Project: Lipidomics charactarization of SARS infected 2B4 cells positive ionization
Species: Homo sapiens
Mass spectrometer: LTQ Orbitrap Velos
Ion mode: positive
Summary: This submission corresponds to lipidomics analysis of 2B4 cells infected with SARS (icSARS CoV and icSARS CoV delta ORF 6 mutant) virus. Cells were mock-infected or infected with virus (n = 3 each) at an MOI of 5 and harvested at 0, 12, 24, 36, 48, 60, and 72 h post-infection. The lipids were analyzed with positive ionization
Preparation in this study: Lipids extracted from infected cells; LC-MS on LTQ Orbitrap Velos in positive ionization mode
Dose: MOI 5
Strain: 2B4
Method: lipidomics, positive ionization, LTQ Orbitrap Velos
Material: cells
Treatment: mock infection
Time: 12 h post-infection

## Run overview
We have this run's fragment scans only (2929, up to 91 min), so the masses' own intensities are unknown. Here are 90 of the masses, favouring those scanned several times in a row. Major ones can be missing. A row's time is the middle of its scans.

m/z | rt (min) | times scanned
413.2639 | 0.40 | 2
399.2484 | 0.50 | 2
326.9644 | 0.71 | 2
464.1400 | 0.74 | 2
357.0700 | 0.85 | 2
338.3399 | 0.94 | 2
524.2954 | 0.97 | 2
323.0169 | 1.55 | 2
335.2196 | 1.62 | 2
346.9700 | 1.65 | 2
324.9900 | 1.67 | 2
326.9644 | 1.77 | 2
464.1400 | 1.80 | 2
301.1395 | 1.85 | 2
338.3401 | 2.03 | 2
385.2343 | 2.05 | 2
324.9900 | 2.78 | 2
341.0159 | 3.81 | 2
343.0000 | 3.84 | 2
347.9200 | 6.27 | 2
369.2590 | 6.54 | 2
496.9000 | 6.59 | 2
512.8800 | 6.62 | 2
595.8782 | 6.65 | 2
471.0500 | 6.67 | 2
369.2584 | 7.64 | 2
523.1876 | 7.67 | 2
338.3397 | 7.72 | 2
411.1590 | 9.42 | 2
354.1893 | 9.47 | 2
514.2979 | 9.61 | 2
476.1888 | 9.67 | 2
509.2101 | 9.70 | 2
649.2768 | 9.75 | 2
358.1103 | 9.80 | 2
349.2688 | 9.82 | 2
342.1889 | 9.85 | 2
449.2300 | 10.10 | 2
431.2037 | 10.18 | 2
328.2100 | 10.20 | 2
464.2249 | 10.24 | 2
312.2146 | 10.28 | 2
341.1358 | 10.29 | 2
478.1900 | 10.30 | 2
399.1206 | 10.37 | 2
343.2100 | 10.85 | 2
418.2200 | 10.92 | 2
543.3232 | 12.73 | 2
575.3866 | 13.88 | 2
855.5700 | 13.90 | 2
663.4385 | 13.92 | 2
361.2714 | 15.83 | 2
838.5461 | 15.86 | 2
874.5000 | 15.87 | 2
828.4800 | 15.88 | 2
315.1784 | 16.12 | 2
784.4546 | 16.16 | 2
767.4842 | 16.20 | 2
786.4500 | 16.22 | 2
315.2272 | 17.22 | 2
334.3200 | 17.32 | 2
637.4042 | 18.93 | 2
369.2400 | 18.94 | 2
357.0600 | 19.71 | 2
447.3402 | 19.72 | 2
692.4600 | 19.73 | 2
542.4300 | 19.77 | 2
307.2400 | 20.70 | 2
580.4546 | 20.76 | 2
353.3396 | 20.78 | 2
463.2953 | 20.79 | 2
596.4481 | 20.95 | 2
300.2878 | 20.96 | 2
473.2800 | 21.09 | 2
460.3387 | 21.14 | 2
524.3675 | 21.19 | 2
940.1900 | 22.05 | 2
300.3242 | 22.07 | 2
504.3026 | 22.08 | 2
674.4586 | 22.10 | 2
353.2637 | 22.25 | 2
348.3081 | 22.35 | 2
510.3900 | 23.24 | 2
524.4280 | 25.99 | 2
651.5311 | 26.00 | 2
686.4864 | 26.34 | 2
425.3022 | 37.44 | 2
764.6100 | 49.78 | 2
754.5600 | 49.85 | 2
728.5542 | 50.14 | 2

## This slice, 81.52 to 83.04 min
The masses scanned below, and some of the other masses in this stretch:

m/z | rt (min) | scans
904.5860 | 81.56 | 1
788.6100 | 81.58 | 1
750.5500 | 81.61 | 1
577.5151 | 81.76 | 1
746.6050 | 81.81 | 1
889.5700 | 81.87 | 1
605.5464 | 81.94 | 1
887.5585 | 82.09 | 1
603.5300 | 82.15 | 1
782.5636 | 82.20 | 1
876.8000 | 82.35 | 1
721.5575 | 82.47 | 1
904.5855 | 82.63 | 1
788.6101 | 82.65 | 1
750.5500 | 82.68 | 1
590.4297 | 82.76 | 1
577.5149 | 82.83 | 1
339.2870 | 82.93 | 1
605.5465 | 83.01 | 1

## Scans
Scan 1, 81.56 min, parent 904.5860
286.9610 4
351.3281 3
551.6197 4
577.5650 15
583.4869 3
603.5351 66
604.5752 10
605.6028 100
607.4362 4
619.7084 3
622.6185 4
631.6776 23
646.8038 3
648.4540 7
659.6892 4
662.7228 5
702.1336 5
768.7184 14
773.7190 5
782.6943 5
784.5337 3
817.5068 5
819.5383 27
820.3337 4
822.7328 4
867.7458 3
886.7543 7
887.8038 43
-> A weak lead: PI 38:4, C47H83O13P, [M+NH4]+. A better scan would help confirm this. Confidence 0.69.
Peaks:
- 577.5650 C42H73+
- 603.5351 C39H71O4+
- 605.6028 C44H77+
- 631.6776 C44H87O+
- 648.4540 C34H67NO8P+
- 819.5383 C43H80O12P+ loss of C4H7NO

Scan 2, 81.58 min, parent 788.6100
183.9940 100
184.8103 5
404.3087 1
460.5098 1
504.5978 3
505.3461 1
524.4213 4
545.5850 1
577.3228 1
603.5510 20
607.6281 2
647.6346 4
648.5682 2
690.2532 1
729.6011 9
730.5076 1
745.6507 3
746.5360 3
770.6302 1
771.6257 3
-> A weak lead: PC 36:1, C44H86NO8P, [M+H]+. A better scan would help confirm this. Confidence 0.69.

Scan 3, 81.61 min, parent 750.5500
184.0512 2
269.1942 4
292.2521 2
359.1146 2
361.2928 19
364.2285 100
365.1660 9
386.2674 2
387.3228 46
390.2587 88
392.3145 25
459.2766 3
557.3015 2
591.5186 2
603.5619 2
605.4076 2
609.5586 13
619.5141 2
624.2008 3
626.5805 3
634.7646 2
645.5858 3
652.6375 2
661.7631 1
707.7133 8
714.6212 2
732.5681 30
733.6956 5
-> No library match. Ranked ion formulas (unconfirmed): C43H76NO9+ 0.19.

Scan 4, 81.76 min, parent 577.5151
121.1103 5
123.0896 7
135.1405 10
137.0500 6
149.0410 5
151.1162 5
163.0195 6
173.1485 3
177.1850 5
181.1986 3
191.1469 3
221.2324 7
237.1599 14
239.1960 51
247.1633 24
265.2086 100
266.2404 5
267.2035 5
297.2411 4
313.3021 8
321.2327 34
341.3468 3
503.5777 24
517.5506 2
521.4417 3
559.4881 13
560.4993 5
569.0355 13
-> Ion formula probably C37H69O4+. A better scan would help confirm this.

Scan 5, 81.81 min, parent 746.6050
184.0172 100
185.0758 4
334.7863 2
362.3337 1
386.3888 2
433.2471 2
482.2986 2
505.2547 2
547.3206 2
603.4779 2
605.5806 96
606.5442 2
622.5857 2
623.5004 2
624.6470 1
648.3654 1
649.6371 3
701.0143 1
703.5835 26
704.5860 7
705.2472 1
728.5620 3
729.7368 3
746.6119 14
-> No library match. Ranked ion formulas (unconfirmed): C42H85NO7P+ 0.30.

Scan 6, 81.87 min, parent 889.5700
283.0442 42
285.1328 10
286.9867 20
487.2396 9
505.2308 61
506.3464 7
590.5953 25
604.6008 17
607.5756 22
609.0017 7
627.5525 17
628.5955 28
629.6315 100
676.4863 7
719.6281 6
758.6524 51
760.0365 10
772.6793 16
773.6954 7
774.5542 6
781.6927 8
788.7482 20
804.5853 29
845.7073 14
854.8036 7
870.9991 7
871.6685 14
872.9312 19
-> Ion formula probably C47H86O13P+. Another ion of the same compound would help confirm this.

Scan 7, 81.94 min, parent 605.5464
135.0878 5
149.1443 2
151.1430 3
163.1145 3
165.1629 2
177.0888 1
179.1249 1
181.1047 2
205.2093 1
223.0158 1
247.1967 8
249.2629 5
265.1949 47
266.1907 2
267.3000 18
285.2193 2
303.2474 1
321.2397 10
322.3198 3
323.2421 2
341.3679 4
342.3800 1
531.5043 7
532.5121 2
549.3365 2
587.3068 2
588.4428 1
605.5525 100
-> Ion formula probably C39H73O4+. A better scan would help confirm this. Confidence 0.71.
Peaks:
- 165.1629 C12H21+
- 265.1949 C20H25+
- 285.2193 C20H29O+
- 321.2397 C20H33O3+
- 605.5525 precursor

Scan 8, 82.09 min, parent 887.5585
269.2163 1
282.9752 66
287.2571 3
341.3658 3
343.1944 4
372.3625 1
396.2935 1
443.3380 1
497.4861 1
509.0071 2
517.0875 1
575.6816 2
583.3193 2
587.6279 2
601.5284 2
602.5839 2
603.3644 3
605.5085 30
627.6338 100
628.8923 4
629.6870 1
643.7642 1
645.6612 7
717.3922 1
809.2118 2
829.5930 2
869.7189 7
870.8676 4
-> A weak lead: PI 38:4, C47H83O13P, [M+H]+. A better scan would help confirm this. Confidence 0.69.
Peaks:
- 343.1944 C14H31O9+

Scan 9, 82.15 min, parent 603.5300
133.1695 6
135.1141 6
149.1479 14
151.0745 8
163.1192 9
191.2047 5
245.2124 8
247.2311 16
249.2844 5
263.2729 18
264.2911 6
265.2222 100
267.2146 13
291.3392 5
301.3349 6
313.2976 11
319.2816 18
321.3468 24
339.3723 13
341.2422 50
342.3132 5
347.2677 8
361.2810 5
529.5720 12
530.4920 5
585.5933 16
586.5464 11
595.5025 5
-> Composition C39H71O4+; not identified further. A better scan would help confirm this.

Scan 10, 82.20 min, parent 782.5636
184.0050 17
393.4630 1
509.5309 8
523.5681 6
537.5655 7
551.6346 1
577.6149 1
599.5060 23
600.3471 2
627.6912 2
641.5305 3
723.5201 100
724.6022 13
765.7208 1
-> A weak lead: PC 36:4, C44H80NO8P, [M+H]+. A better scan would help confirm this. Confidence 0.55.
Peaks:
- 509.5309 C34H69O2+
- 599.5060 C39H67O4+

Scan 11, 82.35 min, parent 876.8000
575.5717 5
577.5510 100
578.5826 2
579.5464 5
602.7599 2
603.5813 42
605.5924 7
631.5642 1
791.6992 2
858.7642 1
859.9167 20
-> Ion formula probably C55H106NO6+.
Peaks:
- 575.5717 C39H75O2+
- 577.5510 C38H73O3+

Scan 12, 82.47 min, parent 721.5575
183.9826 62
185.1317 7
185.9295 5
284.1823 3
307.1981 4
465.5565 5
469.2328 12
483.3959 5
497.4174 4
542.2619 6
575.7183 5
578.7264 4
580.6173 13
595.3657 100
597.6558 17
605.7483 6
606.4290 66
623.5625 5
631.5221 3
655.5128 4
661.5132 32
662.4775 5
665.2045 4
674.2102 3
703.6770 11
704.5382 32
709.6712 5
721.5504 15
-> Ion formula probably C42H78N2O5P+. A better scan would help confirm this. Some main peaks are unassigned, so the spectrum may be mixed.

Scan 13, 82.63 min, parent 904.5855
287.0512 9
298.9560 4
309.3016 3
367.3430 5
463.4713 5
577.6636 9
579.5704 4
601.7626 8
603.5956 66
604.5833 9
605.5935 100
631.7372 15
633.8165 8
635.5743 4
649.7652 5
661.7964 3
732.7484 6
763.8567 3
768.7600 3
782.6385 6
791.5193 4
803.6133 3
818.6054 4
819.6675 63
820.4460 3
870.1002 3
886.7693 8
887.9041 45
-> A weak lead: PI 38:4, C47H83O13P, [M+NH4]+. Confidence 0.57.
Peaks:
- 605.5935 C44H77+

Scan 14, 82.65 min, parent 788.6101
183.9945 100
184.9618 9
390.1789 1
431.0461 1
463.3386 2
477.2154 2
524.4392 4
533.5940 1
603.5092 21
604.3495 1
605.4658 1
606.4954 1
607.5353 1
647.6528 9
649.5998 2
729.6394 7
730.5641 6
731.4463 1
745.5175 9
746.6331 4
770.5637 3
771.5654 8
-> Ion formula probably C44H87NO8P+. A better scan would help confirm this. Confidence 0.72.
Peaks:
- 603.5092 C35H72O5P+
- 730.5641 C41H81NO7P+ loss of C3H6O

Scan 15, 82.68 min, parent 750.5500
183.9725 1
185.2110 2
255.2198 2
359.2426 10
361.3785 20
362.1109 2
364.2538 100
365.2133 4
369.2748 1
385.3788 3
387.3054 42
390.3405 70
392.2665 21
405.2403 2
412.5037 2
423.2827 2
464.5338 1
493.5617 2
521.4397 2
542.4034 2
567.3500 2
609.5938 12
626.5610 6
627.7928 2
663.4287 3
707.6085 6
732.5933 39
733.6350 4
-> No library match. Ranked ion formulas (unconfirmed): C40H82NO7P2+ 0.09.

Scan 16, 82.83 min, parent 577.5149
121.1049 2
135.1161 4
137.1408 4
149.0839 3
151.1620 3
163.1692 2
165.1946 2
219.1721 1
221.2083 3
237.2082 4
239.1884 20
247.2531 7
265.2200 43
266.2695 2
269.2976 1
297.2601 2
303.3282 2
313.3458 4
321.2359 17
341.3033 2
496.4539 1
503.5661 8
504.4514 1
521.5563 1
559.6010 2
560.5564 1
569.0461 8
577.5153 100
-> Ion formula probably C37H69O4+. A better scan would help confirm this.

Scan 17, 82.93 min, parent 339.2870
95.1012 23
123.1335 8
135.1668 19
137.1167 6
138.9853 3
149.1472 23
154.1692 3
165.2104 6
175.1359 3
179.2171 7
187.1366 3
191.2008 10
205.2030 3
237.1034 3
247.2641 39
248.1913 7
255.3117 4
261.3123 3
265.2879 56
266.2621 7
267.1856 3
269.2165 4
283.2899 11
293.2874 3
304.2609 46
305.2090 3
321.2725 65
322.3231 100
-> Composition C21H39O3+; not identified further. A better scan would help confirm this.

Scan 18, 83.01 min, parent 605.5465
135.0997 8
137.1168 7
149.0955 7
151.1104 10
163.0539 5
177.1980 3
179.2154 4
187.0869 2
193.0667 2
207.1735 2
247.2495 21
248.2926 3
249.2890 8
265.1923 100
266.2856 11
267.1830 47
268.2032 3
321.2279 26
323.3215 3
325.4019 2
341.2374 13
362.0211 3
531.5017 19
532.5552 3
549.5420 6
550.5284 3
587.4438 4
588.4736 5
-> Composition C39H73O4+; not identified further. A better scan would help confirm this.

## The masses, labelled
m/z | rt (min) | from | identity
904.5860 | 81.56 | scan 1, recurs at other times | tentatively PI 38:4, C47H83O13P [M+NH4]+ (perhaps background, or a peak's tail)
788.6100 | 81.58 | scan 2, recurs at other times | tentatively PC 36:1, C44H86NO8P [M+H]+ (perhaps background, or a peak's tail)
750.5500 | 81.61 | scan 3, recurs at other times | unlabelled (perhaps background, or a peak's tail)
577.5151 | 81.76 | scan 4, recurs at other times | tentatively C37H69O4+ (perhaps background, or a peak's tail)
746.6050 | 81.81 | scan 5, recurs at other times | unlabelled (perhaps background, or a peak's tail)
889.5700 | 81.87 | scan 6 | tentatively C47H86O13P+
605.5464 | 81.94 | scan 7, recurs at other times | tentatively C39H73O4+ (perhaps background, or a peak's tail)
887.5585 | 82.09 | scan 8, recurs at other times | tentatively PI 38:4, C47H83O13P [M+H]+ (perhaps background, or a peak's tail)
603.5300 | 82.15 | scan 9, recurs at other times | probably C39H71O4+ (perhaps background, or a peak's tail)
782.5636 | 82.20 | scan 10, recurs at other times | tentatively PC 36:4, C44H80NO8P [M+H]+ (perhaps background, or a peak's tail)
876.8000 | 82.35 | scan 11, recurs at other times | tentatively C55H106NO6+ (perhaps background, or a peak's tail)
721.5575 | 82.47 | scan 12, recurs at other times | tentatively C42H78N2O5P+ (the spectrum may be mixed) (perhaps background, or a peak's tail)
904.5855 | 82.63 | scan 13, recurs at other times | tentatively PI 38:4, C47H83O13P [M+NH4]+ (perhaps background, or a peak's tail)
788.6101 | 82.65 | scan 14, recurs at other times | tentatively C44H87NO8P+ (perhaps background, or a peak's tail)
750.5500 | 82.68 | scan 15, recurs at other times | unlabelled (perhaps background, or a peak's tail)
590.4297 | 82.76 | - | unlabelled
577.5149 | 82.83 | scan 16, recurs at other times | tentatively C37H69O4+ (perhaps background, or a peak's tail)
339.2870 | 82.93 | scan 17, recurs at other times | probably C21H39O3+ (perhaps background, or a peak's tail)
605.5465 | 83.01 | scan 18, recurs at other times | probably C39H73O4+ (perhaps background, or a peak's tail)